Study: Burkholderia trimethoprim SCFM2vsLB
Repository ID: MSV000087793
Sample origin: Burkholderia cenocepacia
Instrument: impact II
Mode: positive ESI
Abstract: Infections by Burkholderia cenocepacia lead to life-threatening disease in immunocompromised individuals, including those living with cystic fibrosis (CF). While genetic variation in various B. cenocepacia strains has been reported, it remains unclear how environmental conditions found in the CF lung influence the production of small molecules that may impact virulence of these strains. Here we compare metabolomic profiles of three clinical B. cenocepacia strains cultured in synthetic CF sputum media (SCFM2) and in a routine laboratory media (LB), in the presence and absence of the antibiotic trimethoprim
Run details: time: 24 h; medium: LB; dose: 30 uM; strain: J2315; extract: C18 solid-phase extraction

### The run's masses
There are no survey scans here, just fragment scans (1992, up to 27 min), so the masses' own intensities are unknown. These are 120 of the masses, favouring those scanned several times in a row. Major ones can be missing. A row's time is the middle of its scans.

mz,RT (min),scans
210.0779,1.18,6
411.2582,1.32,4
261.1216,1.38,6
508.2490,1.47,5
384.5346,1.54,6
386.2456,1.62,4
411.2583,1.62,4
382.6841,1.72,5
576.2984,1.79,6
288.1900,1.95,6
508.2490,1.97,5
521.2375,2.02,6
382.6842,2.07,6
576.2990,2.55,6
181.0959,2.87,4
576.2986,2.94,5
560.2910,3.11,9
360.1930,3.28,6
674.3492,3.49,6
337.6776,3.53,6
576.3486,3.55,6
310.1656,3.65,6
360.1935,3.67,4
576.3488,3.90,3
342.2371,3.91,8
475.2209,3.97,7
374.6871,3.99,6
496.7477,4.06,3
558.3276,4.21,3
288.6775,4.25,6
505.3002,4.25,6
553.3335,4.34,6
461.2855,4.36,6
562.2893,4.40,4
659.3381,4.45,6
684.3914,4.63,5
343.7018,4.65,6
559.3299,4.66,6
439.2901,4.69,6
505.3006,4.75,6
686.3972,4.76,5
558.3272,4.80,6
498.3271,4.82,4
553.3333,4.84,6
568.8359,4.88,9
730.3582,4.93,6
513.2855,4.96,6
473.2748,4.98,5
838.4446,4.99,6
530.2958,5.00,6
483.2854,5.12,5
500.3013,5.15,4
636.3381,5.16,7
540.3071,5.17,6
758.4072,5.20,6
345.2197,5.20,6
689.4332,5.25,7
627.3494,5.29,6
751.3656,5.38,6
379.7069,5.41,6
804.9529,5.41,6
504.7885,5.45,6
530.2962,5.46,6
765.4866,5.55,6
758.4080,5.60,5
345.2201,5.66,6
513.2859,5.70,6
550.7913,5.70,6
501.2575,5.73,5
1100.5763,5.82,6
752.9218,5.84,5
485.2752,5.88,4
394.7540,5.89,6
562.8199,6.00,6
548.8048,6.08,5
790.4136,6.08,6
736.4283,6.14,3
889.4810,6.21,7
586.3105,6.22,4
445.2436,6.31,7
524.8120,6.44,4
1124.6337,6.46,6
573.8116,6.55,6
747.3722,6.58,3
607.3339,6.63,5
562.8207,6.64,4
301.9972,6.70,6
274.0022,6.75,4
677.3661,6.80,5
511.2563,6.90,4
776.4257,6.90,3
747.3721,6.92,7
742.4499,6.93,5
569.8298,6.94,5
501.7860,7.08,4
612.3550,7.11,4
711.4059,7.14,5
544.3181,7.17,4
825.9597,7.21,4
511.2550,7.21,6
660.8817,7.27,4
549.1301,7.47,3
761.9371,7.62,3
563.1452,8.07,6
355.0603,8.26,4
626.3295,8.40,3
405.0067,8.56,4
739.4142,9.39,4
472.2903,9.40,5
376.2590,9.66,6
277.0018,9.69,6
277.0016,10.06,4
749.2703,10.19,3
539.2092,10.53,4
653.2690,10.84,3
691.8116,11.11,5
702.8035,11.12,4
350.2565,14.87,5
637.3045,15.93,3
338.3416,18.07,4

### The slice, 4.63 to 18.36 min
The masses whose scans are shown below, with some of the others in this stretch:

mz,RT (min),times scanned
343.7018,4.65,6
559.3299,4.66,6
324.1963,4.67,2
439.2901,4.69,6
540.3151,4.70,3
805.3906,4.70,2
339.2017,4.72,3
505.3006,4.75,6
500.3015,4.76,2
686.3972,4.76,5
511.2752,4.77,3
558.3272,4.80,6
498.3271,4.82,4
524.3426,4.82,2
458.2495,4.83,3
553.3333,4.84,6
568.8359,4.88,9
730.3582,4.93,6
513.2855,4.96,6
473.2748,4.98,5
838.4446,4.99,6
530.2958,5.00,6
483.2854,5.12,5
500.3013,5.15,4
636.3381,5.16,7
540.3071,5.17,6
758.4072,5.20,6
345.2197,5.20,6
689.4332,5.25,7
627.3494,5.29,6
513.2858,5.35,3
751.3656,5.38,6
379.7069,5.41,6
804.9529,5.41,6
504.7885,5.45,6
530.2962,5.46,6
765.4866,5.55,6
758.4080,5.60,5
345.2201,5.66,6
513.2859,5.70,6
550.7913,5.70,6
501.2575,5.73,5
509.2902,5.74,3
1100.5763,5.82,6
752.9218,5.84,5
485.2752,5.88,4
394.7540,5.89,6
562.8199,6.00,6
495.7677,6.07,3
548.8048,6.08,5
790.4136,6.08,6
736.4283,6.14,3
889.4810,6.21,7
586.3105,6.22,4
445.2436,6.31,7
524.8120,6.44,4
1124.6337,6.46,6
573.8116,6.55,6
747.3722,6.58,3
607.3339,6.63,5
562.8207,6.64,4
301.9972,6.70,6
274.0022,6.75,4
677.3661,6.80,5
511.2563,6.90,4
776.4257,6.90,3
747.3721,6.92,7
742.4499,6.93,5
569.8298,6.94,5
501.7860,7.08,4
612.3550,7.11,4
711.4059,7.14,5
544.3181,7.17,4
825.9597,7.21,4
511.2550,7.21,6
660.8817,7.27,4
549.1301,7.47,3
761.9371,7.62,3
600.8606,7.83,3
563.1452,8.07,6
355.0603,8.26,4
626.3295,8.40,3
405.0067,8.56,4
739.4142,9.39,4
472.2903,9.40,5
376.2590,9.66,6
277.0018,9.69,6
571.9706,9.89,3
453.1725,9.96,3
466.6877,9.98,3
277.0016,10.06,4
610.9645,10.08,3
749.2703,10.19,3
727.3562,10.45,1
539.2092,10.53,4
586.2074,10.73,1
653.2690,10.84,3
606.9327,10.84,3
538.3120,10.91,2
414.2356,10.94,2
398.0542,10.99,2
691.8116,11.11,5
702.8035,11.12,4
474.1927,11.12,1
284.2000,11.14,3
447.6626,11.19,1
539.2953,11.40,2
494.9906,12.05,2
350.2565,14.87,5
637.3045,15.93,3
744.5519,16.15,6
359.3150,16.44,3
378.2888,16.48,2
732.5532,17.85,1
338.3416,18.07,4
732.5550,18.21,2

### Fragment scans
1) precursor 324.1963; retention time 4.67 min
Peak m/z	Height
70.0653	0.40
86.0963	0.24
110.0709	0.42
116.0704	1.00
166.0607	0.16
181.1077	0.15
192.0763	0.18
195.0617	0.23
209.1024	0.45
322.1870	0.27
By mass alone: 116.0704 C5H10NO2+, 86.0963 C5H12N+, 70.0653 C4H8N+. No confident formula. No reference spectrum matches.

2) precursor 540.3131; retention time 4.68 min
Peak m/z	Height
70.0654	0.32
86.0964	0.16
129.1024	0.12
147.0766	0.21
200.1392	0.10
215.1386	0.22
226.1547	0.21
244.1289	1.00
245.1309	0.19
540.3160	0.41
Ion formula probably C29H42N5O5+. This ion alone may not settle the call.
Peak assignments: 70.0654 = C4H8N+; 86.0964 = C5H12N+; 129.1024 = C6H13N2O+; 147.0766 = C5H11N2O3+; 200.1392 = C9H18N3O2+; 215.1386 = C10H19N2O3+; 226.1547 = C11H20N3O2+; 244.1289 = C10H18N3O4+; 540.3160 = precursor

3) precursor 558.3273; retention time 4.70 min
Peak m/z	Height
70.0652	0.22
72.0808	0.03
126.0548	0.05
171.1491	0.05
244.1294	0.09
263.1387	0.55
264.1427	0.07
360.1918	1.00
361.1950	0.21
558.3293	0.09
[M+H]+ of C29H43N5O6; probably CC(C)C(N)C(=O)NC(C(=O)N1CCCC1C(=O)N1CCCC1C(=O)NC(Cc1ccccc1)C(=O)O)C(C)C or a near isomer. Likely class: Polypeptides.
Peak assignments: 70.0652 = C4H8N+; 126.0548 = C6H8NO2+; 171.1491 = C9H19N2O+; 244.1294 = C10H18N3O4+; 263.1387 = C14H19N2O3+; 360.1918 = C19H26N3O4+ (C10H18N2O2 lost); 558.3293 = precursor

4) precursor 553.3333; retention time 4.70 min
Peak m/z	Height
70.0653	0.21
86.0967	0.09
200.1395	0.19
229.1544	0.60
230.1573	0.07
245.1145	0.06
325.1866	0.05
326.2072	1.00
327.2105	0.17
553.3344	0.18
Tentatively CCC(C)C(NC(=O)C(N)CC(N)=O)C(=O)N1CCCC1C(=O)N1CCCC1C(=O)NC(CC(C)C)C(=O)O or a related isomer (C26H44N6O7, [M+H]+). Likely class: Polypeptides.
Peak assignments: 70.0653 = C4H8N+; 86.0967 = C5H12N+; 200.1395 = C9H18N3O2+; 325.1866 = C15H25N4O4+; 553.3344 = precursor

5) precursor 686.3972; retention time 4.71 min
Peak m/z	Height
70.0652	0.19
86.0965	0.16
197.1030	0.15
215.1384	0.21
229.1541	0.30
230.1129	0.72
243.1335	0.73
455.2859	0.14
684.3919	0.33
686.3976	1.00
Ion C33H52N9O7+, likely [M+H]+ of C33H51N9O7; structure open.
Structure candidates for C33H51N9O7 [M+H]+, most likely first: CCC(C)C(NC(=O)C1CCCN1C(=O)C(Cc1ccccc1)NC(=O)C1CCCN1C(=O)CNC(=O)C(N)CCCNC(=N)N)C(=O)O: 0.47; other: 0.53
Peak assignments: 70.0652 = C4H8N+; 86.0965 = C5H12N+

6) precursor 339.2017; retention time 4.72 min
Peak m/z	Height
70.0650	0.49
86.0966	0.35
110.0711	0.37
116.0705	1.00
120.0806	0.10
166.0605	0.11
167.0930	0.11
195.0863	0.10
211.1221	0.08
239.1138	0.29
By mass alone: 116.0705 C5H10NO2+, 86.0966 C5H12N+, 70.0650 C4H8N+. Candidate ion formulas, none certain: C16H27N4O4+ 0.08. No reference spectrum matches.

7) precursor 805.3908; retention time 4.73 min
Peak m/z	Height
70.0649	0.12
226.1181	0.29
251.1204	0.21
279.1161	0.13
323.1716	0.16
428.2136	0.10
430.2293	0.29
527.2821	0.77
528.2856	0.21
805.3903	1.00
Ion C37H57N8O10S+, likely [M+H]+ of C37H56N8O10S; structure open.
Structure candidates for C37H56N8O10S [M+H]+, most likely first: CSCCC(N)C(=O)NC(Cc1ccccc1)C(=O)N1CCCC1C(=O)N1CCCC1C(=O)NC(CCC(N)=O)C(=O)NC(CO)C(=O)NC(C(=O)O)C(C)C (in silico): 0.19; other: 0.81
Peak assignments: 70.0649 = C4H8N+; 226.1181 = C10H16N3O3+; 805.3903 = precursor

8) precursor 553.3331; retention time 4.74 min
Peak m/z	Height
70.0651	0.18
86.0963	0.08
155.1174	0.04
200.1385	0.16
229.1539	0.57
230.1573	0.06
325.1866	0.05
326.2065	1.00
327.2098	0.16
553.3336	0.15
Tentatively CCC(C)C(NC(=O)C(N)CC(N)=O)C(=O)N1CCCC1C(=O)N1CCCC1C(=O)NC(CC(C)C)C(=O)O or a related isomer (C26H44N6O7, [M+H]+). Likely class: Polypeptides.
Peak assignments: 70.0651 = C4H8N+; 86.0963 = C5H12N+; 155.1174 = C8H15N2O+; 200.1385 = C9H18N3O2+; 325.1866 = C15H25N4O4+; 326.2065 = C16H28N3O4+; 553.3336 = precursor

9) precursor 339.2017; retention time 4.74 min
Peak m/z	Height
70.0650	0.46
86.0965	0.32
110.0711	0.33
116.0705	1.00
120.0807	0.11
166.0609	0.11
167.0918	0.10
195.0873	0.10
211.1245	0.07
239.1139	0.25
By mass alone: 116.0705 C5H10NO2+, 86.0965 C5H12N+, 70.0650 C4H8N+. Candidate ion formulas, none certain: C16H27N4O4+ 0.09. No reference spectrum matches.

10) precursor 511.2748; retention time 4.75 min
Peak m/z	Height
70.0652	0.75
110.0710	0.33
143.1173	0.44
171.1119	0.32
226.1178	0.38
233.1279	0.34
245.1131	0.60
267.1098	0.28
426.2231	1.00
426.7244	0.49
By mass alone: 70.0652 C4H8N+. No confident formula. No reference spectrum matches.

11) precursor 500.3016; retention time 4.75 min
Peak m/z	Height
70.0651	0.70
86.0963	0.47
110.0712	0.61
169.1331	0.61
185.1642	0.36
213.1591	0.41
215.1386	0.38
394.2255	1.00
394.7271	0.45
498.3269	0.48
Ion formula probably C23H42N5O7+. This spectrum alone may not be enough to confirm it.
Peak assignments: 70.0651 = C4H8N+; 86.0963 = C5H12N+; 110.0712 = C5H8N3+; 169.1331 = C9H17N2O+; 185.1642 = C10H21N2O+; 213.1591 = C11H21N2O2+; 215.1386 = C10H19N2O3+

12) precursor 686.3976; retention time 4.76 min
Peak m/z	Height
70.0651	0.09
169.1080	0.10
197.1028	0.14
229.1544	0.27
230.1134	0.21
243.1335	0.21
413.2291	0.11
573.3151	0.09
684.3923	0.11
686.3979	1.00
Ion C33H52N9O7+, likely [M+H]+ of C33H51N9O7; structure open.
Structure candidates for C33H51N9O7 [M+H]+, most likely first: CCC(C)C(NC(=O)C1CCCN1C(=O)C(Cc1ccccc1)NC(=O)C1CCCN1C(=O)CNC(=O)C(N)CCCNC(=N)N)C(=O)O: 0.47; other: 0.53
Peak assignments: 70.0651 = C4H8N+; 169.1080 = C7H13N4O+

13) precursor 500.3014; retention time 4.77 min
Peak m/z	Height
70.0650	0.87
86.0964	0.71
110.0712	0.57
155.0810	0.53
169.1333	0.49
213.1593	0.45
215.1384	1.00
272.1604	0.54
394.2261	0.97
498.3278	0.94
By mass alone: 86.0964 C5H12N+, 70.0650 C4H8N+. No confident formula. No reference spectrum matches.

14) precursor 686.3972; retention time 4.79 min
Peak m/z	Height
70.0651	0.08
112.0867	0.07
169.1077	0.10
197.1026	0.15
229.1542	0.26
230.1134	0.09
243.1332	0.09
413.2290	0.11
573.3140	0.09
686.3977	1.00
Tentatively CCC(C)C(NC(=O)C1CCCN1C(=O)C(Cc1ccccc1)NC(=O)C1CCCN1C(=O)CNC(=O)C(N)CCCNC(=N)N)C(=O)O or a related isomer (C33H51N9O7, [M+H]+). Likely class: Polypeptides.
Peak assignments: 70.0651 = C4H8N+; 112.0867 = C5H10N3+; 169.1077 = C7H13N4O+

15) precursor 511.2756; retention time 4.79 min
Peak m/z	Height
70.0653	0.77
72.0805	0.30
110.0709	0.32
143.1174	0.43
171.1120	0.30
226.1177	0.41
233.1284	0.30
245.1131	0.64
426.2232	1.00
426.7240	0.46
By mass alone: 72.0805 C4H10N+, 70.0653 C4H8N+. No confident formula. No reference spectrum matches.

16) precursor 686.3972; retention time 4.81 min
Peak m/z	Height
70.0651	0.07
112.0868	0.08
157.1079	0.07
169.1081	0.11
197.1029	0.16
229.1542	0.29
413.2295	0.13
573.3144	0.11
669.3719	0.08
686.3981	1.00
Tentatively CCC(C)C(NC(=O)C1CCCN1C(=O)C(Cc1ccccc1)NC(=O)C1CCCN1C(=O)CNC(=O)C(N)CCCNC(=N)N)C(=O)O or a related isomer (C33H51N9O7, [M+H]+). Likely class: Polypeptides.
Peak assignments: 70.0651 = C4H8N+; 112.0868 = C5H10N3+; 157.1079 = C6H13N4O+; 169.1081 = C7H13N4O+; 669.3719 = C33H49N8O7+ (NH3 lost)

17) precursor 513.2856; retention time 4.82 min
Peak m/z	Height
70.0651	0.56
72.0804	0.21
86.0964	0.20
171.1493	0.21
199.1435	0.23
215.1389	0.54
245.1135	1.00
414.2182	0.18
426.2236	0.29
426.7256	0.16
By mass alone: 86.0964 C5H12N+, 72.0804 C4H10N+, 70.0651 C4H8N+. No confident formula. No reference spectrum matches.

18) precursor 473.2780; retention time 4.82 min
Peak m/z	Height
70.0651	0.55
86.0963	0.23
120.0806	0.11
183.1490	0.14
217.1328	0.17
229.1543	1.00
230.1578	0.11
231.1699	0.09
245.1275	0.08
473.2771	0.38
Ion C25H37N4O5+, likely [M+H]+ of C25H36N4O5; structure open. Likely class: Polypeptides. A better scan would help confirm this.
Structure candidates for C25H36N4O5 [M+H]+, most likely first: CCC(C)C(NC(=O)C1CCCN1C(=O)C(Cc1ccccc1)NC(=O)C1CCCN1)C(=O)O (in silico): 0.12; CC(C)CC(NC(=O)C1CCCN1C(=O)C(Cc1ccccc1)NC(=O)C1CCCN1)C(=O)O (in silico): 0.04; other: 0.84
Peak assignments: 70.0651 = C4H8N+; 86.0963 = C5H12N+; 120.0806 = C8H10N+; 217.1328 = C13H17N2O+; 231.1699 = C11H23N2O3+; 245.1275 = C14H17N2O2+; 473.2771 = precursor

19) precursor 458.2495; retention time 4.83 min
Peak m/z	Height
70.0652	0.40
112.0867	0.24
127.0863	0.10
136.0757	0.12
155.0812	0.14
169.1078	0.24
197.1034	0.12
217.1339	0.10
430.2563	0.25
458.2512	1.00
Ion C22H32N7O4+, likely [M+H]+ of C22H31N7O4; structure open. Likely class: Carboxylic acids and derivatives.
Structure candidates for C22H31N7O4 [M+H]+, most likely first: N=C(N)NCCCC1NC(=O)C(Cc2ccccc2)NC(=O)C2CCCN2C(=O)CNC1=O (in silico): 0.07; N=C(N)NCCCC1NC(=O)CNC(=O)C2CCCN2C(=O)C(Cc2ccccc2)NC1=O (in silico): 0.06; other: 0.87
Peak assignments: 70.0652 = C4H8N+; 112.0867 = C5H10N3+; 127.0863 = C6H11N2O+; 136.0757 = C8H10NO+; 155.0812 = C7H11N2O2+; 169.1078 = C7H13N4O+; 197.1034 = C8H13N4O2+; 217.1339 = C13H17N2O+; 430.2563 = C21H32N7O3+ (CO lost); 458.2512 = precursor

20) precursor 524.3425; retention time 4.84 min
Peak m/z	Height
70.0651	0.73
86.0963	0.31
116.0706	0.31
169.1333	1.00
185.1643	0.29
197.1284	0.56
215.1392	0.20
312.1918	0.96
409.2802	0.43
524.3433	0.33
Tentatively CC(C)CC(NC(=O)C(N)C(C)C)C(=O)N1CCCC1C(=O)NC(C(=O)N1CCCC1C(=O)O)C(C)C or a related isomer (C26H45N5O6, [M+H]+). Likely class: Polypeptides.
Peak assignments: 70.0651 = C4H8N+; 86.0963 = C5H12N+; 116.0706 = C5H10NO2+; 169.1333 = C9H17N2O+; 185.1643 = C10H21N2O+; 197.1284 = C10H17N2O2+; 215.1392 = C10H19N2O3+; 312.1918 = C15H26N3O4+; 409.2802 = C21H37N4O4+ (C5H9NO2 lost); 524.3433 = precursor

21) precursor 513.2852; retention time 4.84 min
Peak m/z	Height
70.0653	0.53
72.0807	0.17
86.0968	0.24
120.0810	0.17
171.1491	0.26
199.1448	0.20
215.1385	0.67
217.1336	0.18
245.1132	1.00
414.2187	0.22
By mass alone: 120.0810 C8H10N+, 86.0968 C5H12N+, 72.0807 C4H10N+, 70.0653 C4H8N+. No confident formula. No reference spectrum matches.

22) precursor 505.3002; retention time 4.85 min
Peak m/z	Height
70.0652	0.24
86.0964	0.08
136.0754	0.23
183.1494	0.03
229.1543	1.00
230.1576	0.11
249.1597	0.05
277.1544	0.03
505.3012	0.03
Tentatively CCC(C)C(NC(=O)C1CCCN1C(=O)C(NC(=O)C(N)Cc1ccc(O)cc1)C(C)CC)C(=O)O or a related isomer (C26H40N4O6, [M+H]+).
Peak assignments: 70.0652 = C4H8N+; 86.0964 = C5H12N+; 136.0754 = C8H10NO+; 249.1597 = C14H21N2O2+; 505.3012 = precursor

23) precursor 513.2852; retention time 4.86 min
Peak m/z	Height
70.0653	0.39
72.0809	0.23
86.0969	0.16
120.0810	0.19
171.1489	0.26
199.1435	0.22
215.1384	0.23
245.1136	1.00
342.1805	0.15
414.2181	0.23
Ion formula probably C26H37N6O5+. This spectrum alone may not be enough to confirm it.
Structure candidates for C26H36N6O5 [M+H]+, most likely first: Angiotensin I/II (5-8), CCC(C)C(N)C(=O)NC(Cc1cnc[nH]1)C(=O)N1CCCC1C(=O)NC(Cc1ccccc1)C(=O)O: 0.29; CC(C)CC(N)C(=O)NC(Cc1cnc[nH]1)C(=O)N1CCCC1C(=O)NC(Cc1ccccc1)C(=O)O (in silico): 0.03; other: 0.68
Peak assignments: 70.0653 = C4H8N+; 72.0809 = C4H10N+; 86.0969 = C5H12N+; 120.0810 = C8H10N+; 171.1489 = C9H19N2O+; 199.1435 = C10H19N2O2+; 215.1384 = C10H19N2O3+

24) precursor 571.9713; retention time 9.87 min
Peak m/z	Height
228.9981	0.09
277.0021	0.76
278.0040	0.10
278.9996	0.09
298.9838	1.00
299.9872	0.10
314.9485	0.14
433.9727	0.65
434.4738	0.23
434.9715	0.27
Likely inorganic or metal-containing ion.

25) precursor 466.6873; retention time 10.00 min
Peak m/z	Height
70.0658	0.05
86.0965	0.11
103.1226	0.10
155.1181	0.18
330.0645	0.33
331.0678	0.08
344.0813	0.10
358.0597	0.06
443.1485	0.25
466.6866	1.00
By mass alone: 103.1226 C5H15N2+, 86.0965 C5H12N+, 70.0658 C4H8N+. No confident formula. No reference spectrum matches.

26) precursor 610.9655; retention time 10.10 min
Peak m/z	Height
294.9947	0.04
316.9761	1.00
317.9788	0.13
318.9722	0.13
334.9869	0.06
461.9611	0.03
Likely inorganic or metal-containing ion.

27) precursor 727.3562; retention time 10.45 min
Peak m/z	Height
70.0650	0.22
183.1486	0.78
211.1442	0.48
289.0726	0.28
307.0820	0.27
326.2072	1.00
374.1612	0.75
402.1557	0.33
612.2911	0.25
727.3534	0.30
By mass alone: 70.0650 C4H8N+. No confident formula. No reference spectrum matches.

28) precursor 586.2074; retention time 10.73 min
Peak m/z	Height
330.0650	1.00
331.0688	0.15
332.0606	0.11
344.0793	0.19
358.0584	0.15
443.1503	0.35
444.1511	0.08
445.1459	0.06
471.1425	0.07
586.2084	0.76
Candidate ion formulas, none certain: C30H36NO9S+ 0.16. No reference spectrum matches.

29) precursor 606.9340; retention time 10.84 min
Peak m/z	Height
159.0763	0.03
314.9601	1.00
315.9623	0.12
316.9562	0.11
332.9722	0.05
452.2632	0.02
Likely inorganic or metal-containing ion.

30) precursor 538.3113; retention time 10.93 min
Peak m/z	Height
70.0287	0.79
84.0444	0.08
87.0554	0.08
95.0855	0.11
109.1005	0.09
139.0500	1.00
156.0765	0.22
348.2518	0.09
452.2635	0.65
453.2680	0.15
By mass alone: 87.0554 C3H7N2O+, 70.0287 C3H4NO+. No confident formula. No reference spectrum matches.

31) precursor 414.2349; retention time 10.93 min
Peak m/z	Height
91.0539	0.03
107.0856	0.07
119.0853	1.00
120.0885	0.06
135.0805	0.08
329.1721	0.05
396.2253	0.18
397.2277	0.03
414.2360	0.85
Losses from the precursor: H2O to 396.2253. Candidate ion formulas, none certain: C23H32N3O4+ 0.18. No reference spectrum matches.

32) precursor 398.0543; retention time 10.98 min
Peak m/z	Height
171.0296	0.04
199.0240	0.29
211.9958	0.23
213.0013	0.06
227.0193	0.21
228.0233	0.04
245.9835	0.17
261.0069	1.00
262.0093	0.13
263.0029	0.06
Candidate ion formulas, none certain: C16H16NO9S+ 0.48. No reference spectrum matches.

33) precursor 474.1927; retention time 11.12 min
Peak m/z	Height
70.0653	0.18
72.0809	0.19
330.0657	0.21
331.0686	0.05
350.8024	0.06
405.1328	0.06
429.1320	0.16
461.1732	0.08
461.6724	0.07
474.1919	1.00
Losses from the precursor: C2H7N to 429.1320. By mass alone: 72.0809 C4H10N+, 70.0653 C4H8N+. No confident formula. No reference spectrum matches.

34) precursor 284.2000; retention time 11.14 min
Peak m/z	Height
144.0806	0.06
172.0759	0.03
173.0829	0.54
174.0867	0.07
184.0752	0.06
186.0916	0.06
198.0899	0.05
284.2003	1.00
[M+H]+ of C19H25NO; best candidate, uncertain: 3-methyl-2-[(E)-non-2-enyl]-1H-quinolin-4-one, CCCCCCC=CCc1[nH]c2ccccc2c(=O)c1C. Likely class: Quinolines and derivatives.
Structure candidates for C19H25NO [M+H]+, most likely first: 3-methyl-2-[(E)-non-2-enyl]-1H-quinolin-4-one, CCCCCCC=CCc1[nH]c2ccccc2c(=O)c1C: 0.61; 2-methyl-3-[(Z)-non-2-enyl]-1H-quinolin-4-one, CCCCCCC=CCc1c(C)[nH]c2ccccc2c1=O: 0.06; other: 0.33
Peak assignments: 144.0806 = C10H10N+ (C9H16O lost); 172.0759 = C11H10NO+ (C8H16 lost); 184.0752 = C12H10NO+ (C7H16 lost); 186.0916 = C12H12NO+ (C7H14 lost); 198.0899 = C13H12NO+ (C6H14 lost); 284.2003 = precursor

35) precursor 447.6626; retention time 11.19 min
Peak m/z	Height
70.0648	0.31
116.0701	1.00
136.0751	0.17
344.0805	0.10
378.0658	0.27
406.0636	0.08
By mass alone: 116.0701 C5H10NO2+, 70.0648 C4H8N+. No confident formula. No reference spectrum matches.

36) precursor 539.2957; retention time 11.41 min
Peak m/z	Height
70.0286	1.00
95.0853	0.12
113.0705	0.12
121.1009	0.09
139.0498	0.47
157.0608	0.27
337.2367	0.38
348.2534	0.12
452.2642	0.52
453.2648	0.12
Ion formula probably C27H43N2O9+.
Peak assignments: 70.0286 = C3H4NO+; 95.0853 = C7H11+; 113.0705 = C5H9N2O+; 121.1009 = C9H13+; 139.0498 = C6H7N2O2+; 157.0608 = C6H9N2O3+; 337.2367 = C20H33O4+; 348.2534 = C21H34NO3+ (C6H9NO6 lost); 452.2642 = C24H38NO7+ (C3H5NO2 lost)

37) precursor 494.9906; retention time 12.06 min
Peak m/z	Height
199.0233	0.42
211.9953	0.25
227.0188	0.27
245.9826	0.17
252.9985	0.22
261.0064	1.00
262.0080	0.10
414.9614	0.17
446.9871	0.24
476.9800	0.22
Reads as iron adduct ion (FeC18H17NO10S+).

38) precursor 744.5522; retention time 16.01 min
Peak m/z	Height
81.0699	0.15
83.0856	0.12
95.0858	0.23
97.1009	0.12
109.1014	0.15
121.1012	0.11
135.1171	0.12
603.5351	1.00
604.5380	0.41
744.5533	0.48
PE 36:2, C41H78NO8P, [M+H]+; phosphatidylethanolamine by its class-specific fragments.
Peak assignments: 81.0699 = C6H9+; 83.0856 = C6H11+; 95.0858 = C7H11+; 97.1009 = C7H13+; 109.1014 = C8H13+; 121.1012 = C9H13+; 135.1171 = C10H15+; 603.5351 = C39H71O4+ (C2H8NO4P lost); 744.5533 = precursor

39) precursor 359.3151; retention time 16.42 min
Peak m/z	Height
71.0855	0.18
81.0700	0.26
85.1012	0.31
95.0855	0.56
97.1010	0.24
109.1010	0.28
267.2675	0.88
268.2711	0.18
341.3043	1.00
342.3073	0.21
Tentative: MG 18:0 (C21H42O4, [M+H]+). (monoacylglycerol).
Peak assignments: 71.0855 = C5H11+; 81.0700 = C6H9+; 85.1012 = C6H13+; 95.0855 = C7H11+; 97.1010 = C7H13+; 109.1010 = C8H13+; 267.2675 = C18H35O+ (C3H8O3 lost); 341.3043 = C21H41O3+ (H2O lost)

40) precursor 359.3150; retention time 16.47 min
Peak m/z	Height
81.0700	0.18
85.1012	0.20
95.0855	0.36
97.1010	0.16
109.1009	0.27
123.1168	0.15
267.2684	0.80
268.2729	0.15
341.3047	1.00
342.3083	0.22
C21H42O4, [M+H]+: MG 18:0 or an isomer (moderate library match). Class: monoacylglycerol.
Peak assignments: 81.0700 = C6H9+; 85.1012 = C6H13+; 95.0855 = C7H11+; 97.1010 = C7H13+; 109.1009 = C8H13+; 123.1168 = C9H15+; 267.2684 = C18H35O+ (C3H8O3 lost); 341.3047 = C21H41O3+ (H2O lost)

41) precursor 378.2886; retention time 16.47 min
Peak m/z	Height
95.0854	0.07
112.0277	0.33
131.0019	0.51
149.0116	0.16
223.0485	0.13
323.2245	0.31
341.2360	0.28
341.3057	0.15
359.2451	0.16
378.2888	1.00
No confident formula. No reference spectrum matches.

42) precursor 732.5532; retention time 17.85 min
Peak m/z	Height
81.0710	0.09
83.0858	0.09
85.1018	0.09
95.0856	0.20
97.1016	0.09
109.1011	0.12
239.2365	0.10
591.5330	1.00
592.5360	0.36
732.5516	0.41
Lipid: PE 35:1 (C40H78NO8P, [M+H]+).
Peak assignments: 81.0710 = C6H9+; 83.0858 = C6H11+; 85.1018 = C6H13+; 95.0856 = C7H11+; 97.1016 = C7H13+; 109.1011 = C8H13+; 239.2365 = C16H31O+; 591.5330 = C38H71O4+ (C2H8NO4P lost); 732.5516 = precursor

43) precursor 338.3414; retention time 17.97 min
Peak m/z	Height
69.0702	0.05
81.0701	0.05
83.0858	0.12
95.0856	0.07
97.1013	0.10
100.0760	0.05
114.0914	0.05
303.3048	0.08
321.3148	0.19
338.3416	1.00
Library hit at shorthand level: FA 22:1 amide | C22H43NO | [M+H]+. Compound class: fatty acid amide.
Peak assignments: 81.0701 = C6H9+; 83.0858 = C6H11+; 95.0856 = C7H11+; 97.1013 = C7H13+; 100.0760 = C5H10NO+; 114.0914 = C6H12NO+; 303.3048 = C22H39+ (H2O + NH3 lost); 321.3148 = C22H41O+ (NH3 lost); 338.3416 = precursor

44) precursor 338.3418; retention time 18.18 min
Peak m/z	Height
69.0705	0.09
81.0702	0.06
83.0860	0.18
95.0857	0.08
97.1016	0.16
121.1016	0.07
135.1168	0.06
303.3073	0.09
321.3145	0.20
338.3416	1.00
[M+H]+ of C22H43NO. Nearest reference: FA 22:1 amide; the fit is partial. Class: fatty acid amide.
Peak assignments: 69.0705 = C5H9+; 81.0702 = C6H9+; 83.0860 = C6H11+; 95.0857 = C7H11+; 97.1016 = C7H13+; 121.1016 = C9H13+; 135.1168 = C10H15+; 303.3073 = C22H39+ (H2O + NH3 lost); 321.3145 = C22H41O+ (NH3 lost); 338.3416 = precursor

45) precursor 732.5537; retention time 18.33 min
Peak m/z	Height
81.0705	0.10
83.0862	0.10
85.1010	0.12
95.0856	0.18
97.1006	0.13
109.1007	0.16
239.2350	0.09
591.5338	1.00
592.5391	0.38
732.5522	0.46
Lipid: PE 35:1 (C40H78NO8P, [M+H]+).
Peak assignments: 81.0705 = C6H9+; 83.0862 = C6H11+; 85.1010 = C6H13+; 95.0856 = C7H11+; 97.1006 = C7H13+; 109.1007 = C8H13+; 239.2350 = C16H31O+; 591.5338 = C38H71O4+ (C2H8NO4P lost); 732.5522 = precursor

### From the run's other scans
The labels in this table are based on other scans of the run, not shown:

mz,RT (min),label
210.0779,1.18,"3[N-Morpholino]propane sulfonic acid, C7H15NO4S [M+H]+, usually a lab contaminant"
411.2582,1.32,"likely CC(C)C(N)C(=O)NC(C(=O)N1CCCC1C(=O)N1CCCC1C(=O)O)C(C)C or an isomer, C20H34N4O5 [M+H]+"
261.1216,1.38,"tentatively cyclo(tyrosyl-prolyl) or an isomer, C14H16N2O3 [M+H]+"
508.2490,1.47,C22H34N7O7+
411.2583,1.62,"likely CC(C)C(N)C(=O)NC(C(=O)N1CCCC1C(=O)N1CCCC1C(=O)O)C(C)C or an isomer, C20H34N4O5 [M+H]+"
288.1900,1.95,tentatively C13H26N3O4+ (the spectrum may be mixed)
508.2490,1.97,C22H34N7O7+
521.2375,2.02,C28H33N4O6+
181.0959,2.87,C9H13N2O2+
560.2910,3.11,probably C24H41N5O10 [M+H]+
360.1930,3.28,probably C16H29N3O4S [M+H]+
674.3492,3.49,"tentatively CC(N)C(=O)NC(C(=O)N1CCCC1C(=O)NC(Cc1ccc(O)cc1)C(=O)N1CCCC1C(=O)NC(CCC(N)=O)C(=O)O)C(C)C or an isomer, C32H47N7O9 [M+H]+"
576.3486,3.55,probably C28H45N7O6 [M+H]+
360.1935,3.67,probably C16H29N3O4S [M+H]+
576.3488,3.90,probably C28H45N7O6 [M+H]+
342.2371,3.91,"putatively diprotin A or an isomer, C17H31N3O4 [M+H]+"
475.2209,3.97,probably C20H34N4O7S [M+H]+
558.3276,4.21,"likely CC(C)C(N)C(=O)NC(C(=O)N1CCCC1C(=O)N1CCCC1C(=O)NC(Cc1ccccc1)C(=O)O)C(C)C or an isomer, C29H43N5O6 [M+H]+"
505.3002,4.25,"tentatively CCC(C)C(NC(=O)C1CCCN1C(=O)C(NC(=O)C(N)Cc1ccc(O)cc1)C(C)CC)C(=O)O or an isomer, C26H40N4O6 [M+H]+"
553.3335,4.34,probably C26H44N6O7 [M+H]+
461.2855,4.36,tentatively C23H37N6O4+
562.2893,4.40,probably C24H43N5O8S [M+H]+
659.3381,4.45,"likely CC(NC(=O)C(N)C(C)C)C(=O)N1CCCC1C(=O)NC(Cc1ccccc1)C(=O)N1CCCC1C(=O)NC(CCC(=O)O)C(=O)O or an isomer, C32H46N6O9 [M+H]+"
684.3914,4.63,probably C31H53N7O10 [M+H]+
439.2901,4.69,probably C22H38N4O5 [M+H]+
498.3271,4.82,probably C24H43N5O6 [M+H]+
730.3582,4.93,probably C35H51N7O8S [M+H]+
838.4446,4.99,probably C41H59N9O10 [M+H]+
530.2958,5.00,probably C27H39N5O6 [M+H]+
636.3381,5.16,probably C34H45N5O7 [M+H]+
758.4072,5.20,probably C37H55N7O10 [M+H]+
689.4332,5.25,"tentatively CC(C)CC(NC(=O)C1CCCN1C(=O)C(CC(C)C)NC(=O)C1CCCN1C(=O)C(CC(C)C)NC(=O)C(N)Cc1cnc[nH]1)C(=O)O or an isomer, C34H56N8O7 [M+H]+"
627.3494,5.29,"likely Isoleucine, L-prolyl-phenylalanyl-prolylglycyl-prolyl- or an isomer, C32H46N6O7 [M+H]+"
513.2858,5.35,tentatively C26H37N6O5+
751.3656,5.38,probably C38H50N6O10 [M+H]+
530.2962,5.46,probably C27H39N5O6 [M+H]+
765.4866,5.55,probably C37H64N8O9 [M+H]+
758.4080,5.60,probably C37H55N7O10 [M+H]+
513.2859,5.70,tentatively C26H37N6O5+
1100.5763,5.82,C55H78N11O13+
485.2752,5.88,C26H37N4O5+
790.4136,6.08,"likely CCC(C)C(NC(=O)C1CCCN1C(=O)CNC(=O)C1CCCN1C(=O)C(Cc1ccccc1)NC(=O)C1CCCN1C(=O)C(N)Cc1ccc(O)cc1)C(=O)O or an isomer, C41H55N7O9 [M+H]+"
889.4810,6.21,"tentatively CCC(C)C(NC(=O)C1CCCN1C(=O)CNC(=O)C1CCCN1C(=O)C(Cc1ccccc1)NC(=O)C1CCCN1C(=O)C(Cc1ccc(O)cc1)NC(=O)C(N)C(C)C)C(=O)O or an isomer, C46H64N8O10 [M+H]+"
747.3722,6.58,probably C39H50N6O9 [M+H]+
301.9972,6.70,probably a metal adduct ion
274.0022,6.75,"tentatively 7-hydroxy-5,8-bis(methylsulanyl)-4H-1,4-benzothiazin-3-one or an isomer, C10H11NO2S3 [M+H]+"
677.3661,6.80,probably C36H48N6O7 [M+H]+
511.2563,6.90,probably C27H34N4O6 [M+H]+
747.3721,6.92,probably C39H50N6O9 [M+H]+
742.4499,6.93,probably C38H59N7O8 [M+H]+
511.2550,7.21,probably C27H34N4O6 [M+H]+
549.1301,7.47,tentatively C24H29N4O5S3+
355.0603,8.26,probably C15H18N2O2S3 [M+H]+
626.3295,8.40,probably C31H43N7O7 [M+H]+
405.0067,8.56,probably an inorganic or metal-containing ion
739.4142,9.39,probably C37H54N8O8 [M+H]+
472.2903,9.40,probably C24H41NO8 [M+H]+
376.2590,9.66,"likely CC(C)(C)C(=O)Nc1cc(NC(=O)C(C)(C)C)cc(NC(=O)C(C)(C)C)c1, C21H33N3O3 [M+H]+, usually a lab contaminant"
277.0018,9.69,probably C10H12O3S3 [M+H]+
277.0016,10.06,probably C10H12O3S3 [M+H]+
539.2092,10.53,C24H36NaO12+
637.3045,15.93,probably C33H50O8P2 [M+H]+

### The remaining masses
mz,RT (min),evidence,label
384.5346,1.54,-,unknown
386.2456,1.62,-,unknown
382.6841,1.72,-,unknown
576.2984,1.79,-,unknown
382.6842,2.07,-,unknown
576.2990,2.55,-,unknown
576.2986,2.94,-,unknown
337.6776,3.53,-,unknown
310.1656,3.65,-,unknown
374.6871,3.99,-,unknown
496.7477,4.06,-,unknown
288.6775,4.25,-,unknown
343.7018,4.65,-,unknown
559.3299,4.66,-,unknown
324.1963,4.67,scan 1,unknown
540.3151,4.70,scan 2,tentatively C29H42N5O5+
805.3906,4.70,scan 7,probably C37H56N8O10S [M+H]+
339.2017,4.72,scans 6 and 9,unknown
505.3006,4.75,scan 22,"tentatively CCC(C)C(NC(=O)C1CCCN1C(=O)C(NC(=O)C(N)Cc1ccc(O)cc1)C(C)CC)C(=O)O or an isomer, C26H40N4O6 [M+H]+"
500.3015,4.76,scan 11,tentatively C23H42N5O7+
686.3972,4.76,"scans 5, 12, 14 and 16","tentatively CCC(C)C(NC(=O)C1CCCN1C(=O)C(Cc1ccccc1)NC(=O)C1CCCN1C(=O)CNC(=O)C(N)CCCNC(=N)N)C(=O)O or an isomer, C33H51N9O7 [M+H]+"
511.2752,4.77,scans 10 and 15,unknown
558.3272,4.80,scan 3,"likely CC(C)C(N)C(=O)NC(C(=O)N1CCCC1C(=O)N1CCCC1C(=O)NC(Cc1ccccc1)C(=O)O)C(C)C or an isomer, C29H43N5O6 [M+H]+"
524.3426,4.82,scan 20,"tentatively CC(C)CC(NC(=O)C(N)C(C)C)C(=O)N1CCCC1C(=O)NC(C(=O)N1CCCC1C(=O)O)C(C)C or an isomer, C26H45N5O6 [M+H]+"
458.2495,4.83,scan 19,probably C22H31N7O4 [M+H]+
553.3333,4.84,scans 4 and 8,"tentatively CCC(C)C(NC(=O)C(N)CC(N)=O)C(=O)N1CCCC1C(=O)N1CCCC1C(=O)NC(CC(C)C)C(=O)O or an isomer, C26H44N6O7 [M+H]+"
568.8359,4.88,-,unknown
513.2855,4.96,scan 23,tentatively C26H37N6O5+
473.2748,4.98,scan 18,probably C25H36N4O5 [M+H]+
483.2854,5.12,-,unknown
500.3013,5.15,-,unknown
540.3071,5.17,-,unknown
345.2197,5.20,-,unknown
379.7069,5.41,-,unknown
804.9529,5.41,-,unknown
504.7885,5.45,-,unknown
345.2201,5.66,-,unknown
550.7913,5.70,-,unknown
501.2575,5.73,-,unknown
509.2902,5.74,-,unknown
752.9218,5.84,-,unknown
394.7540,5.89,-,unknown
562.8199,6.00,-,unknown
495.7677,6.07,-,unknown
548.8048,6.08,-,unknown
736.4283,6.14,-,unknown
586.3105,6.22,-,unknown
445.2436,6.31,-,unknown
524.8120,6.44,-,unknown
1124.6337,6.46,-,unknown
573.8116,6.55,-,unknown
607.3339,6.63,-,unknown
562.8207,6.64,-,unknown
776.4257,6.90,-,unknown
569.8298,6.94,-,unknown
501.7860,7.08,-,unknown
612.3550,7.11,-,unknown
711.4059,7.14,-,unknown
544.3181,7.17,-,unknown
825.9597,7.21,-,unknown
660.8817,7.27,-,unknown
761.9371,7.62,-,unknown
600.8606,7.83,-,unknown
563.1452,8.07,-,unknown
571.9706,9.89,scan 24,probably an inorganic or metal-containing ion
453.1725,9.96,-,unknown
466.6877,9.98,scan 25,unknown
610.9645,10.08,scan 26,probably an inorganic or metal-containing ion
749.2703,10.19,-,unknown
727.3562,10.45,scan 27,unknown
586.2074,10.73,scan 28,unknown
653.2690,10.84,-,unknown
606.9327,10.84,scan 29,probably an inorganic or metal-containing ion
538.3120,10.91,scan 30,unknown
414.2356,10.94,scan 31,unknown
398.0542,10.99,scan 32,unknown
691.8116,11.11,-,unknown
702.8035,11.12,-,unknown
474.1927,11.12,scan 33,unknown
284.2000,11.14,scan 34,"tentatively 3-methyl-2-[(E)-non-2-enyl]-1H-quinolin-4-one, C19H25NO [M+H]+"
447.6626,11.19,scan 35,unknown
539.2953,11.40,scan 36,tentatively C27H43N2O9+
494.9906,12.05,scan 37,probably an iron adduct ion
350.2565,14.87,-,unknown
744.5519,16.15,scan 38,"PE 36:2, C41H78NO8P [M+H]+"
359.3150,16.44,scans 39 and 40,"tentatively MG 18:0 or an isomer, C21H42O4 [M+H]+"
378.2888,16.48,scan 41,unknown
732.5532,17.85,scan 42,"PE 35:1, C40H78NO8P [M+H]+"
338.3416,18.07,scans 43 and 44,"putatively FA 22:1 amide, C22H43NO [M+H]+, usually a lab contaminant"
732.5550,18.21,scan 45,"PE 35:1, C40H78NO8P [M+H]+"